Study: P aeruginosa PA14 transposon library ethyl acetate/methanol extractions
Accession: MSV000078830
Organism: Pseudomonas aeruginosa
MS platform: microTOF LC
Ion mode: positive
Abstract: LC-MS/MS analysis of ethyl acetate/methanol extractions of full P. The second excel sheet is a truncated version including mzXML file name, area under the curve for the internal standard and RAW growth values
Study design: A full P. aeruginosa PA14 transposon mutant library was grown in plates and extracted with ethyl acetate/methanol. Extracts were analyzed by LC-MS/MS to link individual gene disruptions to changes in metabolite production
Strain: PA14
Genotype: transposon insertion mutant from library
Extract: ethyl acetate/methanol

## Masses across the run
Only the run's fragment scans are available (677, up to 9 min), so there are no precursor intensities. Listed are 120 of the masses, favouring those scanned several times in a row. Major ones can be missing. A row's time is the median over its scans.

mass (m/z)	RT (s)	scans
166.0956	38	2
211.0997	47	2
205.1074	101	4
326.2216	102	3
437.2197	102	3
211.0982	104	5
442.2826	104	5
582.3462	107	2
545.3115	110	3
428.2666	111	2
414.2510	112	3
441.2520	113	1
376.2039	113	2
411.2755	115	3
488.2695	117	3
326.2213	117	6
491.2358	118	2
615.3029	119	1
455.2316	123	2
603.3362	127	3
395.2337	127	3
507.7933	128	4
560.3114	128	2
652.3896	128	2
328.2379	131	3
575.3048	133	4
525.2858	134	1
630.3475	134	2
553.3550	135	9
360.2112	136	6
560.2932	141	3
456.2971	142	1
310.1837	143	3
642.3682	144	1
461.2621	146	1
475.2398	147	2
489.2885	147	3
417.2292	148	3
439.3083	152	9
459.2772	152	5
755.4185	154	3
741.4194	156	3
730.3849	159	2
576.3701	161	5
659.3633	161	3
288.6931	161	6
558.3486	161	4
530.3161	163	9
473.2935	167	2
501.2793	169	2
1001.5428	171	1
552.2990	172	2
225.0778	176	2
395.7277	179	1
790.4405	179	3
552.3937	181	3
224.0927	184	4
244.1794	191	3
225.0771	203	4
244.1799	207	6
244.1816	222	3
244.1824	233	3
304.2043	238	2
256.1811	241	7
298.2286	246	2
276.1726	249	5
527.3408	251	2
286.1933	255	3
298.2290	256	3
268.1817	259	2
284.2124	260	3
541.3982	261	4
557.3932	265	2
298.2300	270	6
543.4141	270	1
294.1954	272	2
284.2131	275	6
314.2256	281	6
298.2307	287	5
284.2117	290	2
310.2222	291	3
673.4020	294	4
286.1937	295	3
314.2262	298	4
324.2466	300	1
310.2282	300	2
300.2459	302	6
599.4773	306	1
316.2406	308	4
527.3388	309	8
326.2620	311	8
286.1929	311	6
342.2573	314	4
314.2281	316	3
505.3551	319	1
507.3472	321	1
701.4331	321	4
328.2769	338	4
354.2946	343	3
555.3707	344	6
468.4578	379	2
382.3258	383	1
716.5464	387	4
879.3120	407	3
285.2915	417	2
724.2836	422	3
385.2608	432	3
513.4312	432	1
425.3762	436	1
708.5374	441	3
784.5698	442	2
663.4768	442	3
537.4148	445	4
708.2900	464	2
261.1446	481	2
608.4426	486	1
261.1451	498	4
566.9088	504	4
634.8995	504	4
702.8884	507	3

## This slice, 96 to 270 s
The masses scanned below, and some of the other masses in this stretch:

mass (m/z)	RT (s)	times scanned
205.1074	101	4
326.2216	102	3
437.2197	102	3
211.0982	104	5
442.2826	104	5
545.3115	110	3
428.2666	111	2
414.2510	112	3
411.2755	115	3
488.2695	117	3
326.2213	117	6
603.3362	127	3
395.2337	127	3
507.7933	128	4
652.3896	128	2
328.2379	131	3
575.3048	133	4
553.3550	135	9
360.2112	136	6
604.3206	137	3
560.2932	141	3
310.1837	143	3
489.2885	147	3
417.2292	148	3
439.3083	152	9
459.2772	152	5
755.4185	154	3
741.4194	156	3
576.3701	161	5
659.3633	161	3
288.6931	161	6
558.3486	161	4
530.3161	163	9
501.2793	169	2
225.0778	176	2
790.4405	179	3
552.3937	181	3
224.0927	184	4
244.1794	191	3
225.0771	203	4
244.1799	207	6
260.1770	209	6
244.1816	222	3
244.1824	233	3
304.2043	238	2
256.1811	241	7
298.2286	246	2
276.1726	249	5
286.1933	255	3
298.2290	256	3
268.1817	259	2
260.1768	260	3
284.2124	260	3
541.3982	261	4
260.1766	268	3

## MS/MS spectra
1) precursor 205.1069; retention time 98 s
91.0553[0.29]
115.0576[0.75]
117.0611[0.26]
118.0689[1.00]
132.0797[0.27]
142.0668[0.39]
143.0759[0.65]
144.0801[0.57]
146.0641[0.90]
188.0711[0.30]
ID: Probably not a sample metabolite as such: calcium adduct ion, CaC6H19N3O2+.

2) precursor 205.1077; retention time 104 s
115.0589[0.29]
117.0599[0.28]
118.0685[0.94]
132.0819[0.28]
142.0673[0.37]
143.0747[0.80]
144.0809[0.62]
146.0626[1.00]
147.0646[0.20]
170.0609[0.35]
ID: Probably not a sample metabolite as such: calcium adduct ion, CaC6H19N3O2+. A better scan would help confirm this.

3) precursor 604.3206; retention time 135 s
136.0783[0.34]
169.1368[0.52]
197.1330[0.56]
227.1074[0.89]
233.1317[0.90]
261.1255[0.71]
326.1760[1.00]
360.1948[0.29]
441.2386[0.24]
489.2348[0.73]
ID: Tentative composition C29H43N6O8+. What was isolated is the M+1 isotope of that ion.

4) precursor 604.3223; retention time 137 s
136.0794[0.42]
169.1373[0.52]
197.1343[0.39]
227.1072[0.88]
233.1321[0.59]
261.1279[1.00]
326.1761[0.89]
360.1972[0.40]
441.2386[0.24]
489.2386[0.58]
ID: [M+H]+ of C29H42N6O8; a weak lead is CC(C)C(N)C(=O)N1CCCC1C(=O)NC(Cc1ccc(O)cc1)C(=O)N1CCCC1C(=O)NC(CCC(N)=O)C(=O)O or something close to it. What was isolated is the M+1 isotope of that ion.

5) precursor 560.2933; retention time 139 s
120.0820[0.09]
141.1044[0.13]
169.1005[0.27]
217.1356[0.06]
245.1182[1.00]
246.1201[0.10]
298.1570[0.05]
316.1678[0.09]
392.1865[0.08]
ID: Tentative composition C24H42N5O10+. A better scan would help confirm this.
Structure candidates for C24H41N5O10 [M+H]+, most likely first: CCC(C)C(NC(=O)C(CCC(=O)O)NC(=O)C(N)C(C)O)C(=O)N1CCCC1C(=O)NC(C(=O)O)C(C)O (in silico) 0.06; CC(C)CC(NC(=O)C(CCC(=O)O)NC(=O)C(N)C(C)O)C(=O)N1CCCC1C(=O)NC(C(=O)O)C(C)O (in silico) 0.04; not listed 0.90

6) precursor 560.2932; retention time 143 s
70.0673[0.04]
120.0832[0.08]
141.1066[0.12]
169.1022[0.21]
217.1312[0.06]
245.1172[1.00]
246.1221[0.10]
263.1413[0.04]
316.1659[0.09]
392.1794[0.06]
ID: C24H42N5O10+; most likely C24H41N5O10 as [M+H]+. No structure assigned. Class: Polypeptides. A better scan would help confirm this.
Structure candidates for C24H41N5O10 [M+H]+, most likely first: CCC(C)C(NC(=O)C(CCC(=O)O)NC(=O)C(N)C(C)O)C(=O)N1CCCC1C(=O)NC(C(=O)O)C(C)O (in silico) 0.10; CC(C)CC(NC(=O)C(CCC(=O)O)NC(=O)C(N)C(C)O)C(=O)N1CCCC1C(=O)NC(C(=O)O)C(C)O (in silico) 0.06; not listed 0.84

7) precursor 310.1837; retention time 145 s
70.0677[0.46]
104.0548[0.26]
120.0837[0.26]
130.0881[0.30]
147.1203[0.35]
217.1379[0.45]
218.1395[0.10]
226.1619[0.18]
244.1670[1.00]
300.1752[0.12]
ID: Tentative composition C12H25N5NaO3+. The call may need more than this one scan.

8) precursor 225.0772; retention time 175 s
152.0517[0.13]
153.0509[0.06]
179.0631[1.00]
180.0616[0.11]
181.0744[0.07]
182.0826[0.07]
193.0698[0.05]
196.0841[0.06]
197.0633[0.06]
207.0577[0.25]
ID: Tentative composition C12H9N4O+. Some main peaks are unassigned, so the spectrum may be mixed.

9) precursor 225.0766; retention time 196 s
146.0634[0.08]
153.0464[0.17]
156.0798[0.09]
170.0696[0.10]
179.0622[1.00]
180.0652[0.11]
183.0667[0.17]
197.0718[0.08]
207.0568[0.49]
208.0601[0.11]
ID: Assigned ions: 183.0667 C10H7N4+, 170.0696 C10H8N3+. Tentative composition C12H9N4O+. Some main peaks are unassigned, so the spectrum may be mixed.

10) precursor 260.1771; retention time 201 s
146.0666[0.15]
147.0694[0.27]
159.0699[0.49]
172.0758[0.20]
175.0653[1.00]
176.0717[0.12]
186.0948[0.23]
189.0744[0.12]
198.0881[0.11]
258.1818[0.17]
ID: Tentative composition C15H22N3O+. The call may need more than this one scan.

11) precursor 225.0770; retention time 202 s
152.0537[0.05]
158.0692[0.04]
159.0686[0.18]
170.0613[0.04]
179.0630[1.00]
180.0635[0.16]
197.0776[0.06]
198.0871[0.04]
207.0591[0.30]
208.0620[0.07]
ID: Tentative composition C12H9N4O+. Some main peaks are unassigned, so the spectrum may be mixed.

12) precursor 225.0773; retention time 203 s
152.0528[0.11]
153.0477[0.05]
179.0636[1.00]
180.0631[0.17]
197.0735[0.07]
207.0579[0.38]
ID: Tentative composition C12H9N4O+. Some main peaks are unassigned, so the spectrum may be mixed.

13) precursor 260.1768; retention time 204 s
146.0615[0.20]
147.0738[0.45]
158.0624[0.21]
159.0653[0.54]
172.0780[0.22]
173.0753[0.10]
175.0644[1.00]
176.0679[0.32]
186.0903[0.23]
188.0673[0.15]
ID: Tentative composition C15H22N3O+. The call may need more than this one scan.

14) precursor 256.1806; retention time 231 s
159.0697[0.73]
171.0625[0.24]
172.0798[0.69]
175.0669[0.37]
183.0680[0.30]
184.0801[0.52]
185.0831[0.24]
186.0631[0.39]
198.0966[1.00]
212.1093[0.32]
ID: Probably not a sample metabolite as such: magnesium adduct ion, MgC13H25N2Na+.

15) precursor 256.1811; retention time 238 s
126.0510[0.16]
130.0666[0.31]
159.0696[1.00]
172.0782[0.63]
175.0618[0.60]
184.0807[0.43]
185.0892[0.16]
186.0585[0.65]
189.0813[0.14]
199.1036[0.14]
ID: Probably not a sample metabolite as such: calcium adduct ion, CaC12H28N2O+.

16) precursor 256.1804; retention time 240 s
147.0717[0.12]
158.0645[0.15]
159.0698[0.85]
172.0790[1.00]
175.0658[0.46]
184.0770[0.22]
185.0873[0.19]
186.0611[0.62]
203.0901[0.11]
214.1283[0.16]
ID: Probably not a sample metabolite as such: calcium adduct ion, CaC12H28N2O+. A better scan would help confirm this.

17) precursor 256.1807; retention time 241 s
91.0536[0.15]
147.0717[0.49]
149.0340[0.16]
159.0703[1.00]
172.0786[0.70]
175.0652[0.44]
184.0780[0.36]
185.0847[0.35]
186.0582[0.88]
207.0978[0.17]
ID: Probably not a sample metabolite as such: calcium adduct ion, CaC12H28N2O+. A better scan would help confirm this.

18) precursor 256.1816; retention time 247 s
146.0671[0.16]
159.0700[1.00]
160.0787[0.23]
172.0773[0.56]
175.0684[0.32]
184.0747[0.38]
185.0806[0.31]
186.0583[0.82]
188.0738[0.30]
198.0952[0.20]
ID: Probably not a sample metabolite as such: calcium adduct ion, CaC12H28N2O+. A better scan would help confirm this.

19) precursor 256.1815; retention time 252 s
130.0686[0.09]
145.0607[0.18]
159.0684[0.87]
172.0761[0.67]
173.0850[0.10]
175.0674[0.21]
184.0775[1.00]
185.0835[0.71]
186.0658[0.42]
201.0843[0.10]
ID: Probably not a sample metabolite as such: calcium adduct ion, CaC12H28N2O+. A better scan would help confirm this.

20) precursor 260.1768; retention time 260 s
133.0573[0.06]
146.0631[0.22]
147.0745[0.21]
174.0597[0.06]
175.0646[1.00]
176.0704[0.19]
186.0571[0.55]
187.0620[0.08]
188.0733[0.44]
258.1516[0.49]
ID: Probably not a sample metabolite as such: calcium adduct ion, CaC11H28N2O2+.

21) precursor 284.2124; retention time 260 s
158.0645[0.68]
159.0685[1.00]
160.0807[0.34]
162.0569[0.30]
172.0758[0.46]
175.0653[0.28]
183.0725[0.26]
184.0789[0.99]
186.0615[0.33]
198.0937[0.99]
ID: Probably not a sample metabolite as such: calcium adduct ion, CaC14H32N2O+.

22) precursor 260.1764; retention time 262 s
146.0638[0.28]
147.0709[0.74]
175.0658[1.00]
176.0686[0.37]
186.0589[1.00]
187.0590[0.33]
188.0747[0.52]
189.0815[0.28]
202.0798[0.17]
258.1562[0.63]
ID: Probably not a sample metabolite as such: calcium adduct ion, CaC11H28N2O2+.

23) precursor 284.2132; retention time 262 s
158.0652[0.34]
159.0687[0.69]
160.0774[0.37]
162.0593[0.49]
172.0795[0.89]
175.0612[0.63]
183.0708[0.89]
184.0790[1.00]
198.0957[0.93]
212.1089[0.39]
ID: Probably not a sample metabolite as such: calcium adduct ion, CaC14H32N2O+.

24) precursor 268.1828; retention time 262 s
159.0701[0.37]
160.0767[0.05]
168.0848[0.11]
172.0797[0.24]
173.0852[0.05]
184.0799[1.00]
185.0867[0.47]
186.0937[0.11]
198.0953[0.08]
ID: Probably not a sample metabolite as such: calcium adduct ion, CaC13H28N2O+.

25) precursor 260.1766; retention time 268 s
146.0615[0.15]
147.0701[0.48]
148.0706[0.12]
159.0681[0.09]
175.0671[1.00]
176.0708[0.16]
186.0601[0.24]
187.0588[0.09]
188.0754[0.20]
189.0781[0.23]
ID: Probably not a sample metabolite as such: calcium adduct ion, CaC11H28N2O2+.

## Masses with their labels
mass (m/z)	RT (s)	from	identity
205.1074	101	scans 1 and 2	probably a calcium adduct ion
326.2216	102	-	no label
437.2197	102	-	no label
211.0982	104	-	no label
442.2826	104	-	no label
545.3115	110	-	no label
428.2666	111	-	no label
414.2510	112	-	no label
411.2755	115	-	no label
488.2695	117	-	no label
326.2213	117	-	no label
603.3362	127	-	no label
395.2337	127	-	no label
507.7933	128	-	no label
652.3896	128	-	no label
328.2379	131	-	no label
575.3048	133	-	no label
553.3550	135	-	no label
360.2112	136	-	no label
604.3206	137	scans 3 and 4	perhaps an isotope peak of C29H43N6O8+
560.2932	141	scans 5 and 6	probably C24H41N5O10 [M+H]+
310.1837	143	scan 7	tentatively C12H25N5NaO3+
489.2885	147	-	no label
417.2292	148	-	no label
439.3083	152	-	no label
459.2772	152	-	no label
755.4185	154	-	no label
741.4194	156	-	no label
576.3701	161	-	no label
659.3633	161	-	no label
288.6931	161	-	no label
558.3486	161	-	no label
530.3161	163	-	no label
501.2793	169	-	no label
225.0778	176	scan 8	tentatively C12H9N4O+ (the spectrum may be mixed)
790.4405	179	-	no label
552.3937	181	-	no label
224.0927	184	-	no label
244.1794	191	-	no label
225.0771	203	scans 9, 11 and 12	tentatively C12H9N4O+ (the spectrum may be mixed)
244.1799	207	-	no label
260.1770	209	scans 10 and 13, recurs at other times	tentatively C15H22N3O+ (perhaps background, or a peak's tail)
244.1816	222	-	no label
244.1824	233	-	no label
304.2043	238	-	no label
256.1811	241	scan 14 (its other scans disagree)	probably a magnesium adduct ion
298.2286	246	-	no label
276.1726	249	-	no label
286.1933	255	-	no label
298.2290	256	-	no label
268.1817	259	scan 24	probably a calcium adduct ion
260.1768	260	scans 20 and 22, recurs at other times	probably a calcium adduct ion (perhaps background, or a peak's tail)
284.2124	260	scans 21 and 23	probably a calcium adduct ion
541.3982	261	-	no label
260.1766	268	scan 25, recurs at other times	probably a calcium adduct ion (perhaps background, or a peak's tail)